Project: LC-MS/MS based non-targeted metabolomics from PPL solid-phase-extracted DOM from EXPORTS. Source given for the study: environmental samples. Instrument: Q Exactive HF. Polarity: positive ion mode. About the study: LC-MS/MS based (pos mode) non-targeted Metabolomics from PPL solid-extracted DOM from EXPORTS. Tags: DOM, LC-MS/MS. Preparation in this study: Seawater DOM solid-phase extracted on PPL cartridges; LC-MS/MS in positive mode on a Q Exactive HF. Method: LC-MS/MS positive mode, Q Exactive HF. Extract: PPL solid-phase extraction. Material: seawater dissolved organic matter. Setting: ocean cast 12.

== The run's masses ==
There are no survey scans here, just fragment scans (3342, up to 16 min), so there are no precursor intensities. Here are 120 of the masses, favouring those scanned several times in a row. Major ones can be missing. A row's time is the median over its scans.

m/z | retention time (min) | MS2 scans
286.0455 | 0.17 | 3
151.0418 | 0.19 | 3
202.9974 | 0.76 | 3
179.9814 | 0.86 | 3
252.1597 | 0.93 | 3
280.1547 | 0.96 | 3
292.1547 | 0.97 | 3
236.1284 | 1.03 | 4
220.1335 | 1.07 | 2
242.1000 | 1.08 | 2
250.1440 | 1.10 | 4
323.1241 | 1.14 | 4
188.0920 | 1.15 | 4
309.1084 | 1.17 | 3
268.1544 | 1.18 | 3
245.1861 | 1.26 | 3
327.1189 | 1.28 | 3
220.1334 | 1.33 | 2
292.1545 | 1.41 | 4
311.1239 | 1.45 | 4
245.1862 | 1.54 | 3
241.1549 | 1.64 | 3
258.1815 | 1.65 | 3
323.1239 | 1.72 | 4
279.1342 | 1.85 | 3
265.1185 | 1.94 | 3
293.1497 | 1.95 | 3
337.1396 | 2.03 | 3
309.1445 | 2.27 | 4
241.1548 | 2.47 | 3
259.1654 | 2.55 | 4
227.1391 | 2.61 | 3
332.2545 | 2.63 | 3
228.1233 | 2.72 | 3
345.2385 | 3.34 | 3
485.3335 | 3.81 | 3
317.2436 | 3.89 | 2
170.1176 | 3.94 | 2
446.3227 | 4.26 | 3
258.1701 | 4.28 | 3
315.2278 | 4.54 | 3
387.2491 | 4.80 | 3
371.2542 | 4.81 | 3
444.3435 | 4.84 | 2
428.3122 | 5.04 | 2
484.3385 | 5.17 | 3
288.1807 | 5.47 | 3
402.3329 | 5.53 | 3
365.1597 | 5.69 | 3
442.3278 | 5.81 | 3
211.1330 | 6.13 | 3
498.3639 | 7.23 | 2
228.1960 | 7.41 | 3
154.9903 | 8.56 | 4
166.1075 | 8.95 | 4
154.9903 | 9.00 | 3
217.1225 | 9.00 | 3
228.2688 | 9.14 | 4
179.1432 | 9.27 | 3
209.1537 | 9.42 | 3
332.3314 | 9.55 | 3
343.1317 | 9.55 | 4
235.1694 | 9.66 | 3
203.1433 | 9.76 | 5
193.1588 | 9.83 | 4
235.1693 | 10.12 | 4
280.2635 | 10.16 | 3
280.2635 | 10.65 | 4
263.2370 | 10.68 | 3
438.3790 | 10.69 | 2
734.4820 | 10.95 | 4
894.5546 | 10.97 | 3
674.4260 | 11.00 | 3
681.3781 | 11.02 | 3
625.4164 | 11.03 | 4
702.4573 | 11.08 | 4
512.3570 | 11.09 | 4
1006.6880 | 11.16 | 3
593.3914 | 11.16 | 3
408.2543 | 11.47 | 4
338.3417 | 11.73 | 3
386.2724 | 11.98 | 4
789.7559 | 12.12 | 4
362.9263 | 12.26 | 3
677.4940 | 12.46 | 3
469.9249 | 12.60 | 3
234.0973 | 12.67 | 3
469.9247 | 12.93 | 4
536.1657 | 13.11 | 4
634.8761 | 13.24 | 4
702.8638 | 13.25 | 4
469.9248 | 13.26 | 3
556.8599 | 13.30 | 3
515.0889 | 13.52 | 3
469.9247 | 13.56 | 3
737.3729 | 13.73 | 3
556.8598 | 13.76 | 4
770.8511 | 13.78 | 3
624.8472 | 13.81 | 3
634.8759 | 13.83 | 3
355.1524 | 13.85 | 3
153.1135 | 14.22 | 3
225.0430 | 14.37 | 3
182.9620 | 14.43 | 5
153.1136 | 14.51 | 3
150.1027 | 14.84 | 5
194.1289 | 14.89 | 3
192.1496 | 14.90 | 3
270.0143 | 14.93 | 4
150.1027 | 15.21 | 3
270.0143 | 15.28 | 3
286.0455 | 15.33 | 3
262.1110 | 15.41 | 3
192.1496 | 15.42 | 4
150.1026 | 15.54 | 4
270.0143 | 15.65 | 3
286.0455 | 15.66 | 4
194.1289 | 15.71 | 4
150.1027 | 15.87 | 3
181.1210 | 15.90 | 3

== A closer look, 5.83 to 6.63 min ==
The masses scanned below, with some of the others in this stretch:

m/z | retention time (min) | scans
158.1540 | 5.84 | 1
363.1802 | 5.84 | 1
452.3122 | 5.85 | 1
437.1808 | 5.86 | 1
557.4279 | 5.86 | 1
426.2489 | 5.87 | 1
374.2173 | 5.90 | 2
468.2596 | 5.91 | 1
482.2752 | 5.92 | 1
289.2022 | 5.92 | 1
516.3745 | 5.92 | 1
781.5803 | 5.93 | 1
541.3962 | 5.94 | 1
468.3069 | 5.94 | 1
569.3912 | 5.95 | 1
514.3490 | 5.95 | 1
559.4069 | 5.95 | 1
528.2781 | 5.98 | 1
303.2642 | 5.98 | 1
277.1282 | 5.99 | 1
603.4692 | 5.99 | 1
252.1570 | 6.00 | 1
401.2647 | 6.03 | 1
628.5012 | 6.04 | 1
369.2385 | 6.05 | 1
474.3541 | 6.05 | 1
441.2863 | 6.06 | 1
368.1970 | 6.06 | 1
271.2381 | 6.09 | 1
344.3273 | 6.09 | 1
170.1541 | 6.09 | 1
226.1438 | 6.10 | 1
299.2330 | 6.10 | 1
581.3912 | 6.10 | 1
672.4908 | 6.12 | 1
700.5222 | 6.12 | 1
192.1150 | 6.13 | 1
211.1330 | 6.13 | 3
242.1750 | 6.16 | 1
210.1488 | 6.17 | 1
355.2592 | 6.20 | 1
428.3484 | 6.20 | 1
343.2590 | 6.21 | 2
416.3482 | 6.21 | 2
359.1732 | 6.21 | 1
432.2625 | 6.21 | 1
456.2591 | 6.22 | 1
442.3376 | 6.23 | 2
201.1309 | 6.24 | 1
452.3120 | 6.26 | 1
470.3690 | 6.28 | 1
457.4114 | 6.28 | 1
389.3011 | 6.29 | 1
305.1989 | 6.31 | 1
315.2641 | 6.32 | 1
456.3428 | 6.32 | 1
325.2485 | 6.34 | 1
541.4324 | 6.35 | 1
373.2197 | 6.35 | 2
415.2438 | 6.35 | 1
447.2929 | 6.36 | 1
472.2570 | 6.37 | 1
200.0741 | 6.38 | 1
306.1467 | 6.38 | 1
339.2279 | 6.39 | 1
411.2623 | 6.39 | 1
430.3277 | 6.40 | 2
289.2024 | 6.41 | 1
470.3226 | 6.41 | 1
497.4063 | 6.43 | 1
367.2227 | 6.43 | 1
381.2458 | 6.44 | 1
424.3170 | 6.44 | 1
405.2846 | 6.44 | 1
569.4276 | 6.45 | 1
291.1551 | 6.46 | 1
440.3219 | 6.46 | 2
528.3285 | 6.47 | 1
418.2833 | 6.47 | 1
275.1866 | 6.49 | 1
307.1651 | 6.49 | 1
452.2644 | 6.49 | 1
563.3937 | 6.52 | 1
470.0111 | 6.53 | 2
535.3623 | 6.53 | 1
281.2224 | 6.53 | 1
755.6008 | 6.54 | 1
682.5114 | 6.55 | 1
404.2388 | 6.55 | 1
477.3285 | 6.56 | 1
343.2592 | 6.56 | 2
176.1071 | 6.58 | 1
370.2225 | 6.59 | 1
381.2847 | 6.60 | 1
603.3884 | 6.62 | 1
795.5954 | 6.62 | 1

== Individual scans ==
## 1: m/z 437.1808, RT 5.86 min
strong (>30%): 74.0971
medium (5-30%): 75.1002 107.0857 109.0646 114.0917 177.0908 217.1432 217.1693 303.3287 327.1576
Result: Ion formula probably C22H29O9+. This scan alone may not settle the call. Some main peaks are unassigned, so the spectrum may be mixed.

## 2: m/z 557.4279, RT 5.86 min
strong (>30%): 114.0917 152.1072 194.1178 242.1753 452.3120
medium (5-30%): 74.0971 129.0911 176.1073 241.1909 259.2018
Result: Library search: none. Ranked ion formulas (unconfirmed): C29H57N4O6+ 0.11. Small ions: 152.1072 C9H14NO+, 129.0911 C7H13O2+, 114.0917 C6H12NO+, 74.0971 C4H12N+.

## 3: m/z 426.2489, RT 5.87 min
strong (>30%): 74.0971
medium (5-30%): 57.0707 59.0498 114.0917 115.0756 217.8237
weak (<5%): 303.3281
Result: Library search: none. Ranked ion formulas (unconfirmed): C22H36NO7+ 0.75. Under C22H36NO7+: assigned ions: 115.0756 C6H11O2+, 59.0498 C3H7O+, 57.0707 C4H9+.

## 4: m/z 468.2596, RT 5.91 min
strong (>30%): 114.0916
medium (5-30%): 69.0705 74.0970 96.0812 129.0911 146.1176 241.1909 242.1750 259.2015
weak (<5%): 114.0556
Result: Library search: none. No confident formula. Small ions: 146.1176 C7H16NO2+, 129.0911 C7H13O2+, 114.0916 C6H12NO+, 96.0812 C6H10N+, 74.0970 C4H12N+, 69.0705 C5H9+.

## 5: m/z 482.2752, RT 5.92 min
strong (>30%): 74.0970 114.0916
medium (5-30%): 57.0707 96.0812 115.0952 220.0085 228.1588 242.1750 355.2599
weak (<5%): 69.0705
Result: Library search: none. No confident formula. Small ions: 114.0916 C6H12NO+, 96.0812 C6H10N+, 74.0970 C4H12N+.

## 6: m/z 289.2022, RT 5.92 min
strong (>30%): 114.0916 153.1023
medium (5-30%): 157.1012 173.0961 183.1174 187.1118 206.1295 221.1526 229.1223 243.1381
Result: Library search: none. Ranked ion formulas (unconfirmed): C16H25N4O+ 0.41. Small ions: 153.1023 C8H13N2O+, 114.0916 C6H12NO+.

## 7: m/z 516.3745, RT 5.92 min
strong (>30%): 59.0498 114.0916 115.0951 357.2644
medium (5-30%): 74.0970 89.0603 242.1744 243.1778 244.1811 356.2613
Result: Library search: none. No confident formula. Small ions: 114.0916 C6H12NO+, 89.0603 C4H9O2+, 74.0970 C4H12N+, 59.0498 C3H7O+.

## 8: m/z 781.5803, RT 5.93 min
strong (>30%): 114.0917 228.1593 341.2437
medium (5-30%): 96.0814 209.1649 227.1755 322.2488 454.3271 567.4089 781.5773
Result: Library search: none. No confident formula. Small ions: 114.0917 C6H12NO+, 96.0814 C6H10N+.

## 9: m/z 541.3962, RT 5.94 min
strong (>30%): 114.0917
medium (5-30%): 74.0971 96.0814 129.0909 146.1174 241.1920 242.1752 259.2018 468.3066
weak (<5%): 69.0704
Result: Ion formula probably C28H53N4O6+.
Peaks:
- 259.2018 C13H27N2O3+
- 242.1752 C13H24NO3+
- 241.1920 C13H25N2O2+
- 146.1174 C7H16NO2+
- 129.0909 C7H13O2+
- 114.0917 C6H12NO+
- 96.0814 C6H10N+
- 74.0971 C4H12N+
- 69.0704 C5H9+

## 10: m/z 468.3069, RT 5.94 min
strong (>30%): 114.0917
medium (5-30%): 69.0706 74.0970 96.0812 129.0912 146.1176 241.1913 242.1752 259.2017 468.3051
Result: Ion C24H42N3O6+, likely [M+H]+ of C24H41N3O6; structure open. Likely class: Carboxylic acids and derivatives.
Ranked candidates for C24H41N3O6 [M+H]+:
- 14% COC(=O)CCCCCNC(=O)CCCCCNC(=O)CCCCCN1C(=O)CC(C)C1=O (in silico)
- 86% not listed
Peaks:
- 468.3051 C24H42N3O6+ precursor
- 259.2017 C13H27N2O3+
- 242.1752 C13H24NO3+
- 241.1913 C13H25N2O2+
- 146.1176 C7H16NO2+
- 129.0912 C7H13O2+
- 114.0917 C6H12NO+
- 96.0812 C6H10N+
- 74.0970 C4H12N+
- 69.0706 C5H9+

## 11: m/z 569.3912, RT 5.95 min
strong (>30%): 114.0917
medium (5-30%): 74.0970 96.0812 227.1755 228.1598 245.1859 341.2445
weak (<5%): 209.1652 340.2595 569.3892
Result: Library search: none. No confident formula. Small ions: 114.0917 C6H12NO+, 96.0812 C6H10N+, 74.0970 C4H12N+.

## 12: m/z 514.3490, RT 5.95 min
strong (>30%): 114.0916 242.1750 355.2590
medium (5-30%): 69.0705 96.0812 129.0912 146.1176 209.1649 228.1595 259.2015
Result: Likely COC(=O)CCCCCNC(=O)CCCCCNC(=O)CCCCCNC(=O)CCCCC(=O)OC (C26H47N3O7, [M+H]+). Likely class: Fatty Acyls.
Ranked candidates for C26H47N3O7 [M+H]+:
- 73% COC(=O)CCCCCNC(=O)CCCCCNC(=O)CCCCCNC(=O)CCCCC(=O)OC
- 27% not listed
Peaks:
- 259.2015 C13H27N2O3+ from *NCCCCCC(=O)NCCCCCC(=O)OC
- 242.1750 C13H24NO3+ from *CCCCCC(=O)NCCCCCC(=O)OC
- 228.1595 C12H22NO3+
- 209.1649 C12H21N2O+
- 146.1176 C7H16NO2+ from *NCCCCCC(=O)OC
- 129.0912 C7H13O2+ from *CCCCCC(=O)OC
- 114.0916 C6H12NO+
- 96.0812 C6H10N+
- 69.0705 C5H9+

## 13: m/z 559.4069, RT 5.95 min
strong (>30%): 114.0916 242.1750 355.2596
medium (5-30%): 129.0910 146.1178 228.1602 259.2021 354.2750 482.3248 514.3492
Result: Ion formula probably C28H55N4O7+. This spectrum alone may not be enough to confirm it.
Peaks:
- 514.3492 C26H48N3O7+ (C2H7N lost)
- 482.3248 C25H44N3O6+
- 355.2596 C19H35N2O4+
- 259.2021 C13H27N2O3+
- 242.1750 C13H24NO3+
- 228.1602 C12H22NO3+
- 146.1178 C7H16NO2+
- 129.0910 C7H13O2+
- 114.0916 C6H12NO+

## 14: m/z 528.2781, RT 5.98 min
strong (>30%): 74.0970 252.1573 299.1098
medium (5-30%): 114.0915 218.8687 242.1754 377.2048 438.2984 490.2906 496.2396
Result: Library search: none. No confident formula. Small ions: 114.0915 C6H12NO+, 74.0970 C4H12N+.

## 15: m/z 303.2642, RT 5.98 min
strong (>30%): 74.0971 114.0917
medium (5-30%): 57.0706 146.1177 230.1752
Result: Ion formula probably C16H35N2O3+. This scan alone may not settle the call.
Peaks:
- 230.1752 C12H24NO3+ (C4H11N lost)
- 146.1177 C7H16NO2+ (C9H19NO lost)
- 114.0917 C6H12NO+ (C10H23NO2 lost)
- 74.0971 C4H12N+
- 57.0706 C4H9+

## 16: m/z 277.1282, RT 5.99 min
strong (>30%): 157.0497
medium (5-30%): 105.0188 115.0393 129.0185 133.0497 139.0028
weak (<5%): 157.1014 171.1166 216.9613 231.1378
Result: [M+H]+ of C12H20O7; best candidate, uncertain: Triethyl citrate, CCOC(=O)CC(O)(CC(=O)OCC)C(=O)OCC.
Ranked candidates for C12H20O7 [M+H]+:
- 62% Triethyl citrate, CCOC(=O)CC(O)(CC(=O)OCC)C(=O)OCC
- 38% not listed
Peaks:
- 157.0497 C7H9O4+ (C5H12O3 lost)
- 133.0497 C5H9O4+ (C7H12O3 lost)
- 129.0185 C5H5O4+ (C7H16O3 lost)
- 115.0393 C5H7O3+ (C7H14O4 lost)
- 105.0188 C3H5O4+ (C9H16O3 lost)

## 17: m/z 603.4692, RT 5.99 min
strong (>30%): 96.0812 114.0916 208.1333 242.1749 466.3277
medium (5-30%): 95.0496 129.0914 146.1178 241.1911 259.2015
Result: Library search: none. No confident formula. Small ions: 146.1178 C7H16NO2+, 129.0914 C7H13O2+, 114.0916 C6H12NO+, 96.0812 C6H10N+, 95.0496 C6H7O+.

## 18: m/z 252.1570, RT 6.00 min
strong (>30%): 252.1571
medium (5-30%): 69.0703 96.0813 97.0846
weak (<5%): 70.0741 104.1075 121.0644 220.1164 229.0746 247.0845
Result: The ion is C12H23NNaO3+. This ion alone may not settle the call.

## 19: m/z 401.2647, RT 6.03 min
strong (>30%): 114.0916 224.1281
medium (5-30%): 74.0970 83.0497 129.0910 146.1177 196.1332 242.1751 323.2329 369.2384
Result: Ion C20H37N2O6+, likely [M+H]+ of C20H36N2O6; structure open. Likely class: Fatty Acyls.
Ranked candidates for C20H36N2O6 [M+H]+:
- 18% O=C(O)CCCCCNC(=O)CCCCCCC(=O)NCCCCCC(=O)O
- 16% COC(=O)CCCCCNC(=O)CCCCC(=O)NCCCCCC(=O)OC
- 66% not listed
Peaks:
- 242.1751 C13H24NO3+ (C7H13NO3 lost)
- 224.1281 C12H18NO3+ (C8H19NO3 lost)
- 196.1332 C11H18NO2+
- 146.1177 C7H16NO2+
- 129.0910 C7H13O2+
- 114.0916 C6H12NO+
- 83.0497 C5H7O+
- 74.0970 C4H12N+

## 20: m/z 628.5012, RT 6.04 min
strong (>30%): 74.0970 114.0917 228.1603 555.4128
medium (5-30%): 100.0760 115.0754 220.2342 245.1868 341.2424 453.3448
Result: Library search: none. No confident formula. Small ions: 115.0754 C6H11O2+, 114.0917 C6H12NO+, 100.0760 C5H10NO+, 74.0970 C4H12N+.

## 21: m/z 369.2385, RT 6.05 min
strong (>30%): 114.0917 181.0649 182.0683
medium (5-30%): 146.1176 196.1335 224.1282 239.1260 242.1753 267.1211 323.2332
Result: Ion C19H33N2O5+, likely [M+H]+ of C19H32N2O5; structure open.
Peaks:
- 323.2332 C18H31N2O3+ (CH2O2 lost)
- 242.1753 C13H24NO3+ (C6H9NO2 lost)
- 224.1282 C12H18NO3+ (C7H15NO2 lost)
- 196.1335 C11H18NO2+ (C8H15NO3 lost)
- 182.0683 C8H10N2O3+•
- 181.0649 C13H9O+
- 146.1176 C7H16NO2+
- 114.0917 C6H12NO+

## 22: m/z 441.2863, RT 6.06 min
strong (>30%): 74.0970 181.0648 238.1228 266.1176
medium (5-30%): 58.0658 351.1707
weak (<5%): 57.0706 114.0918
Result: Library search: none. Ranked ion formulas (unconfirmed): C25H37N4O3+ 0.68. If right, neutral C25H36N4O3, [M+H]+. Under C25H37N4O3+: fragments: 266.1176 C17H16NO2+, 238.1228 C16H16NO+, 181.0648 C13H9O+, 74.0970 C4H12N+, 58.0658 C3H8N+.

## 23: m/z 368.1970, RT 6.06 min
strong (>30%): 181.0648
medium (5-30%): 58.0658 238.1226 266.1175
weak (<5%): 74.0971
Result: Ion formula probably C21H26N3O3+.
Peaks:
- 266.1175 C17H16NO2+ (C4H10N2O lost)
- 238.1226 C16H16NO+ (C5H10N2O2 lost)
- 181.0648 C13H9O+ (C8H17N3O2 lost)
- 58.0658 C3H8N+

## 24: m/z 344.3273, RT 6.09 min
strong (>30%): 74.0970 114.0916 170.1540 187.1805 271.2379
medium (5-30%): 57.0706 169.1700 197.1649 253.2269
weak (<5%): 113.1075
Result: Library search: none. No confident formula. Small ions: 169.1700 C10H21N2+, 114.0916 C6H12NO+, 74.0970 C4H12N+, 57.0706 C4H9+.

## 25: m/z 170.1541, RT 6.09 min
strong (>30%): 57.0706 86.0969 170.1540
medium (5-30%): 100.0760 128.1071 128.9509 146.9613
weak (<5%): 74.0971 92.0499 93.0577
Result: Ion C10H20NO+, likely [M+H]+ of C10H19NO; structure open.
Peaks:
- 170.1540 C10H20NO+ precursor
- 128.1071 C7H14NO+ (C3H6 lost)
- 100.0760 C5H10NO+ (C5H10 lost)
- 86.0969 C5H12N+ (C5H8O lost)
- 74.0971 C4H12N+ (C6H8O lost)
- 57.0706 C4H9+ (C6H11NO lost)

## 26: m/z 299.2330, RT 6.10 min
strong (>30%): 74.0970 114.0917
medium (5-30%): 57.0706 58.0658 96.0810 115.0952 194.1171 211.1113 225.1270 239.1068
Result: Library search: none. Ranked ion formulas (unconfirmed): C16H31N2O3+ 0.56. If right, neutral C16H30N2O3, [M+H]+. Under C16H31N2O3+: fragments: 114.0917 C6H12NO+, 96.0810 C6H10N+, 74.0970 C4H12N+, 58.0658 C3H8N+, 57.0706 C4H9+.

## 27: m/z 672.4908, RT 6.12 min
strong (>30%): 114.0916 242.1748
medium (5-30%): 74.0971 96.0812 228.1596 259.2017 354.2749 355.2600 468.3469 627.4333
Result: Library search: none. No confident formula. Neutral losses: C2H7N to 627.4333. Small ions: 114.0916 C6H12NO+, 96.0812 C6H10N+, 74.0971 C4H12N+.

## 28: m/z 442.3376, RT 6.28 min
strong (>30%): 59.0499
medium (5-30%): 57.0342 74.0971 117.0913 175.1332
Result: Likely PPG (7), CC(O)COC(C)COC(C)COC(C)COC(C)COC(C)COC(C)CO (C21H44O8, [M+NH4]+). Likely class: Organooxygen compounds.
Ranked candidates for C21H44O8 [M+NH4]+:
- 84% PPG (7), CC(O)COC(C)COC(C)COC(C)COC(C)COC(C)COC(C)CO
- 3% CC(O)COCC(C)OCC(C)OCC(C)OCC(C)OCC(C)OCC(C)O
- 13% not listed
Peaks:
- 175.1332 C9H19O3+
- 117.0913 C6H13O2+
- 59.0499 C3H7O+
- 57.0342 C3H5O+

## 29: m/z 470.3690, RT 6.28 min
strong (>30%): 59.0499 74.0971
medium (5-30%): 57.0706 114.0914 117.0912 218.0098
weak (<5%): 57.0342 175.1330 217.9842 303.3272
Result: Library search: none. No confident formula. Small ions: 117.0912 C6H13O2+, 114.0914 C6H12NO+, 74.0971 C4H12N+, 57.0706 C4H9+.

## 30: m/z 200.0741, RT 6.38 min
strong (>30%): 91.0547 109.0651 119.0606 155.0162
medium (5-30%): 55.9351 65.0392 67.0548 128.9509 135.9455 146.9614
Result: The ion is C9H14NO2S+. Likely class: Benzene and substituted derivatives.
Peaks:
- 155.0162 C7H7O2S+ (C2H7N lost)
- 109.0651 C7H9O+ (C2H5NOS lost)
- 91.0547 C7H7+ (C2H7NO2S lost)
- 67.0548 C5H7+ (C4H7NO2S lost)
- 65.0392 C5H5+ (C4H9NO2S lost)

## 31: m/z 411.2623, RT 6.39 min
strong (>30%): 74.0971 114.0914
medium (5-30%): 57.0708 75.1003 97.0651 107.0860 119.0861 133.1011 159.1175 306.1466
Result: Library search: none. No confident formula. Small ions: 159.1175 C12H15+, 119.0861 C9H11+, 114.0914 C6H12NO+, 107.0860 C8H11+, 97.0651 C6H9O+, 74.0971 C4H12N+.

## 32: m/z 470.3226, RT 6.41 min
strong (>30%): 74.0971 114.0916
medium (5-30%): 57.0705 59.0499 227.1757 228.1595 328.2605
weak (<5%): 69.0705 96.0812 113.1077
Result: Ion formula probably C24H44N3O6+.
Peaks:
- 328.2605 C17H34N3O3+ (C7H10O3 lost)
- 228.1595 C12H22NO3+
- 227.1757 C12H23N2O2+
- 114.0916 C6H12NO+
- 74.0971 C4H12N+
- 59.0499 C3H7O+
- 57.0705 C4H9+

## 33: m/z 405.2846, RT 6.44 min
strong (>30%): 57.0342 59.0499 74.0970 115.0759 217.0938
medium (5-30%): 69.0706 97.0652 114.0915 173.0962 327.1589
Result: Ion formula probably C21H41O7+.
Peaks:
- 173.0962 C12H13O+
- 115.0759 C6H11O2+
- 97.0652 C6H9O+
- 69.0706 C5H9+
- 59.0499 C3H7O+
- 57.0342 C3H5O+

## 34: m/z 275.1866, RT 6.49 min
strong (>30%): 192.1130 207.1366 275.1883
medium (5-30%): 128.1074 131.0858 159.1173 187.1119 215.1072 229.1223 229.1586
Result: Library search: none. No confident formula. Small ions: 128.1074 C7H14NO+.

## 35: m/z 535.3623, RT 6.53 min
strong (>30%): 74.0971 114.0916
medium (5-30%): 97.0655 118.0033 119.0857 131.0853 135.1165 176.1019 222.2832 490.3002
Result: Ion formula probably C27H52KN4O4+. This ion alone may not settle the call.
Peaks:
- 135.1165 C10H15+
- 131.0853 C10H11+
- 119.0857 C9H11+
- 114.0916 C6H12NO+
- 97.0655 C6H9O+
- 74.0971 C4H12N+

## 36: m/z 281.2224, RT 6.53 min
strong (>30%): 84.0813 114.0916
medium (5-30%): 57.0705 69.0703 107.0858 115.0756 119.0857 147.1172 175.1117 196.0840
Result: Ion formula probably C16H29N2O2+.
Peaks:
- 147.1172 C11H15+ (C5H14N2O2 lost)
- 119.0857 C9H11+ (C7H18N2O2 lost)
- 115.0756 C6H11O2+ (C10H18N2 lost)
- 114.0916 C6H12NO+ (C10H17NO lost)
- 107.0858 C8H11+ (C8H18N2O2 lost)
- 84.0813 C5H10N+ (C11H19NO2 lost)
- 69.0703 C5H9+
- 57.0705 C4H9+

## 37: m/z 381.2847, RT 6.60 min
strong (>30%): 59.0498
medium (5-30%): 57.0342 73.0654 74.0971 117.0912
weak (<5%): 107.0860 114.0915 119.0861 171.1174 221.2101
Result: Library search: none. No confident formula. Small ions: 117.0912 C6H13O2+, 74.0971 C4H12N+, 73.0654 C4H9O+, 59.0498 C3H7O+, 57.0342 C3H5O+.

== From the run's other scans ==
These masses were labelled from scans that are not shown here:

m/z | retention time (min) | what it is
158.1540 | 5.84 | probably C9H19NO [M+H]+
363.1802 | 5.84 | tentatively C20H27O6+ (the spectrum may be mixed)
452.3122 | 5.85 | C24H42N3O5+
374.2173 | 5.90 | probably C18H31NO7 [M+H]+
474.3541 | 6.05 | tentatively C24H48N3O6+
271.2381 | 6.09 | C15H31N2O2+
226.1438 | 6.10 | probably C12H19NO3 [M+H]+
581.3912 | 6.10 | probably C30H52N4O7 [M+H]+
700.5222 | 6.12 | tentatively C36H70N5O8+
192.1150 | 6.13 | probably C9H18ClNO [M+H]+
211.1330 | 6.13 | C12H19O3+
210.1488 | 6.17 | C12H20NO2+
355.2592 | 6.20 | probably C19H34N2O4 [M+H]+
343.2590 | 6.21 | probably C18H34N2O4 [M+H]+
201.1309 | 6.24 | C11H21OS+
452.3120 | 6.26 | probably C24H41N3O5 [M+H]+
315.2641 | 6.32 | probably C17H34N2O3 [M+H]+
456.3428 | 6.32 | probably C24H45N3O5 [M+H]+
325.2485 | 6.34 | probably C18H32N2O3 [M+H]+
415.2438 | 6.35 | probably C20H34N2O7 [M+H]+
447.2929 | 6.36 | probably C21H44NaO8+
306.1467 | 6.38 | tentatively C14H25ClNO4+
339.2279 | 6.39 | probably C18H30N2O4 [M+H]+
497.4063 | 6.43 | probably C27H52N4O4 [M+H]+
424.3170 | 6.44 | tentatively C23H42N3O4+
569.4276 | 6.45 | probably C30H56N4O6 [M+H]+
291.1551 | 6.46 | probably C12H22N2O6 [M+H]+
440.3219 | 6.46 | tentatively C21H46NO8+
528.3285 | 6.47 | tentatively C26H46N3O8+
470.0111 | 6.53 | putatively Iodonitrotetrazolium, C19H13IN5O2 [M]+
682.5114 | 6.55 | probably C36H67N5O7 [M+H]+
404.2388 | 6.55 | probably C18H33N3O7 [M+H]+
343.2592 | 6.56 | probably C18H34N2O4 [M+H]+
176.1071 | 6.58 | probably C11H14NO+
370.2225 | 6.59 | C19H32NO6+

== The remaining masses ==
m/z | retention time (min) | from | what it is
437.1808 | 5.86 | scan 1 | tentatively C22H29O9+ (the spectrum may be mixed)
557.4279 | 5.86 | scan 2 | unassigned
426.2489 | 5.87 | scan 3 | unassigned
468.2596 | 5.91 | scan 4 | unassigned
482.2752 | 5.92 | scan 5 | unassigned
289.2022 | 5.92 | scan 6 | unassigned
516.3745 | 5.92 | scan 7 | unassigned
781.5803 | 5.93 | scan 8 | unassigned
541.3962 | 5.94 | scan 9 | tentatively C28H53N4O6+
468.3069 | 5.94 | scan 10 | probably C24H41N3O6 [M+H]+
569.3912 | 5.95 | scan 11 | unassigned
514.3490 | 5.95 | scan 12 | likely COC(=O)CCCCCNC(=O)CCCCCNC(=O)CCCCCNC(=O)CCCCC(=O)OC, C26H47N3O7 [M+H]+, usually a lab contaminant
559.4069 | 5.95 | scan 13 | tentatively C28H55N4O7+
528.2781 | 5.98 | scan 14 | unassigned
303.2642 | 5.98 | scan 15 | tentatively C16H35N2O3+
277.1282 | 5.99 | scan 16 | tentatively Triethyl citrate, C12H20O7 [M+H]+, usually a lab contaminant
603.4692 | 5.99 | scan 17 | unassigned
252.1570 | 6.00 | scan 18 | probably C12H23NNaO3+
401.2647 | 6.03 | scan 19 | probably C20H36N2O6 [M+H]+
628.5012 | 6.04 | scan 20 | unassigned
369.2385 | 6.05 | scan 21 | probably C19H32N2O5 [M+H]+
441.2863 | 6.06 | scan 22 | unassigned
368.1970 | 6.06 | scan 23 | tentatively C21H26N3O3+
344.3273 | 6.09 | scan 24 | unassigned
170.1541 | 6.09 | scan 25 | probably C10H19NO [M+H]+
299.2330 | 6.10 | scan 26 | unassigned
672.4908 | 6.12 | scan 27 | unassigned
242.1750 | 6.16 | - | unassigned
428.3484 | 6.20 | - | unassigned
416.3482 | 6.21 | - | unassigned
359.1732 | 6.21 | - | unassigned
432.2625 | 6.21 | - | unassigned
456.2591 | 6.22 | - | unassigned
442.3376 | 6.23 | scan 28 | likely PPG (7), C21H44O8 [M+NH4]+, usually a lab contaminant
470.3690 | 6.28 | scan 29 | unassigned
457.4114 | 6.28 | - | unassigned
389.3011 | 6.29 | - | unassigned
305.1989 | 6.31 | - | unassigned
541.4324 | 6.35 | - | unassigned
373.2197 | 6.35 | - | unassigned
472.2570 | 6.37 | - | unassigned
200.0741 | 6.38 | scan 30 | C9H14NO2S+
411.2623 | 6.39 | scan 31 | unassigned
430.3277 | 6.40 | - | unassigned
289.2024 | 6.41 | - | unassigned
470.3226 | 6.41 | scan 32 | tentatively C24H44N3O6+
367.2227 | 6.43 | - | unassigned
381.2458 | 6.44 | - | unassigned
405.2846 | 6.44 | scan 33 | tentatively C21H41O7+
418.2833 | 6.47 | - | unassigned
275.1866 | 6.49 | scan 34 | unassigned
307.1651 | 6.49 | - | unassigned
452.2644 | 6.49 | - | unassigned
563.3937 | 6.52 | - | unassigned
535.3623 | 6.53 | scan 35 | tentatively C27H52KN4O4+
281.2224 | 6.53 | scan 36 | tentatively C16H29N2O2+
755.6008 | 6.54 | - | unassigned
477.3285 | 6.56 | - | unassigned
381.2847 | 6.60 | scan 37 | unassigned
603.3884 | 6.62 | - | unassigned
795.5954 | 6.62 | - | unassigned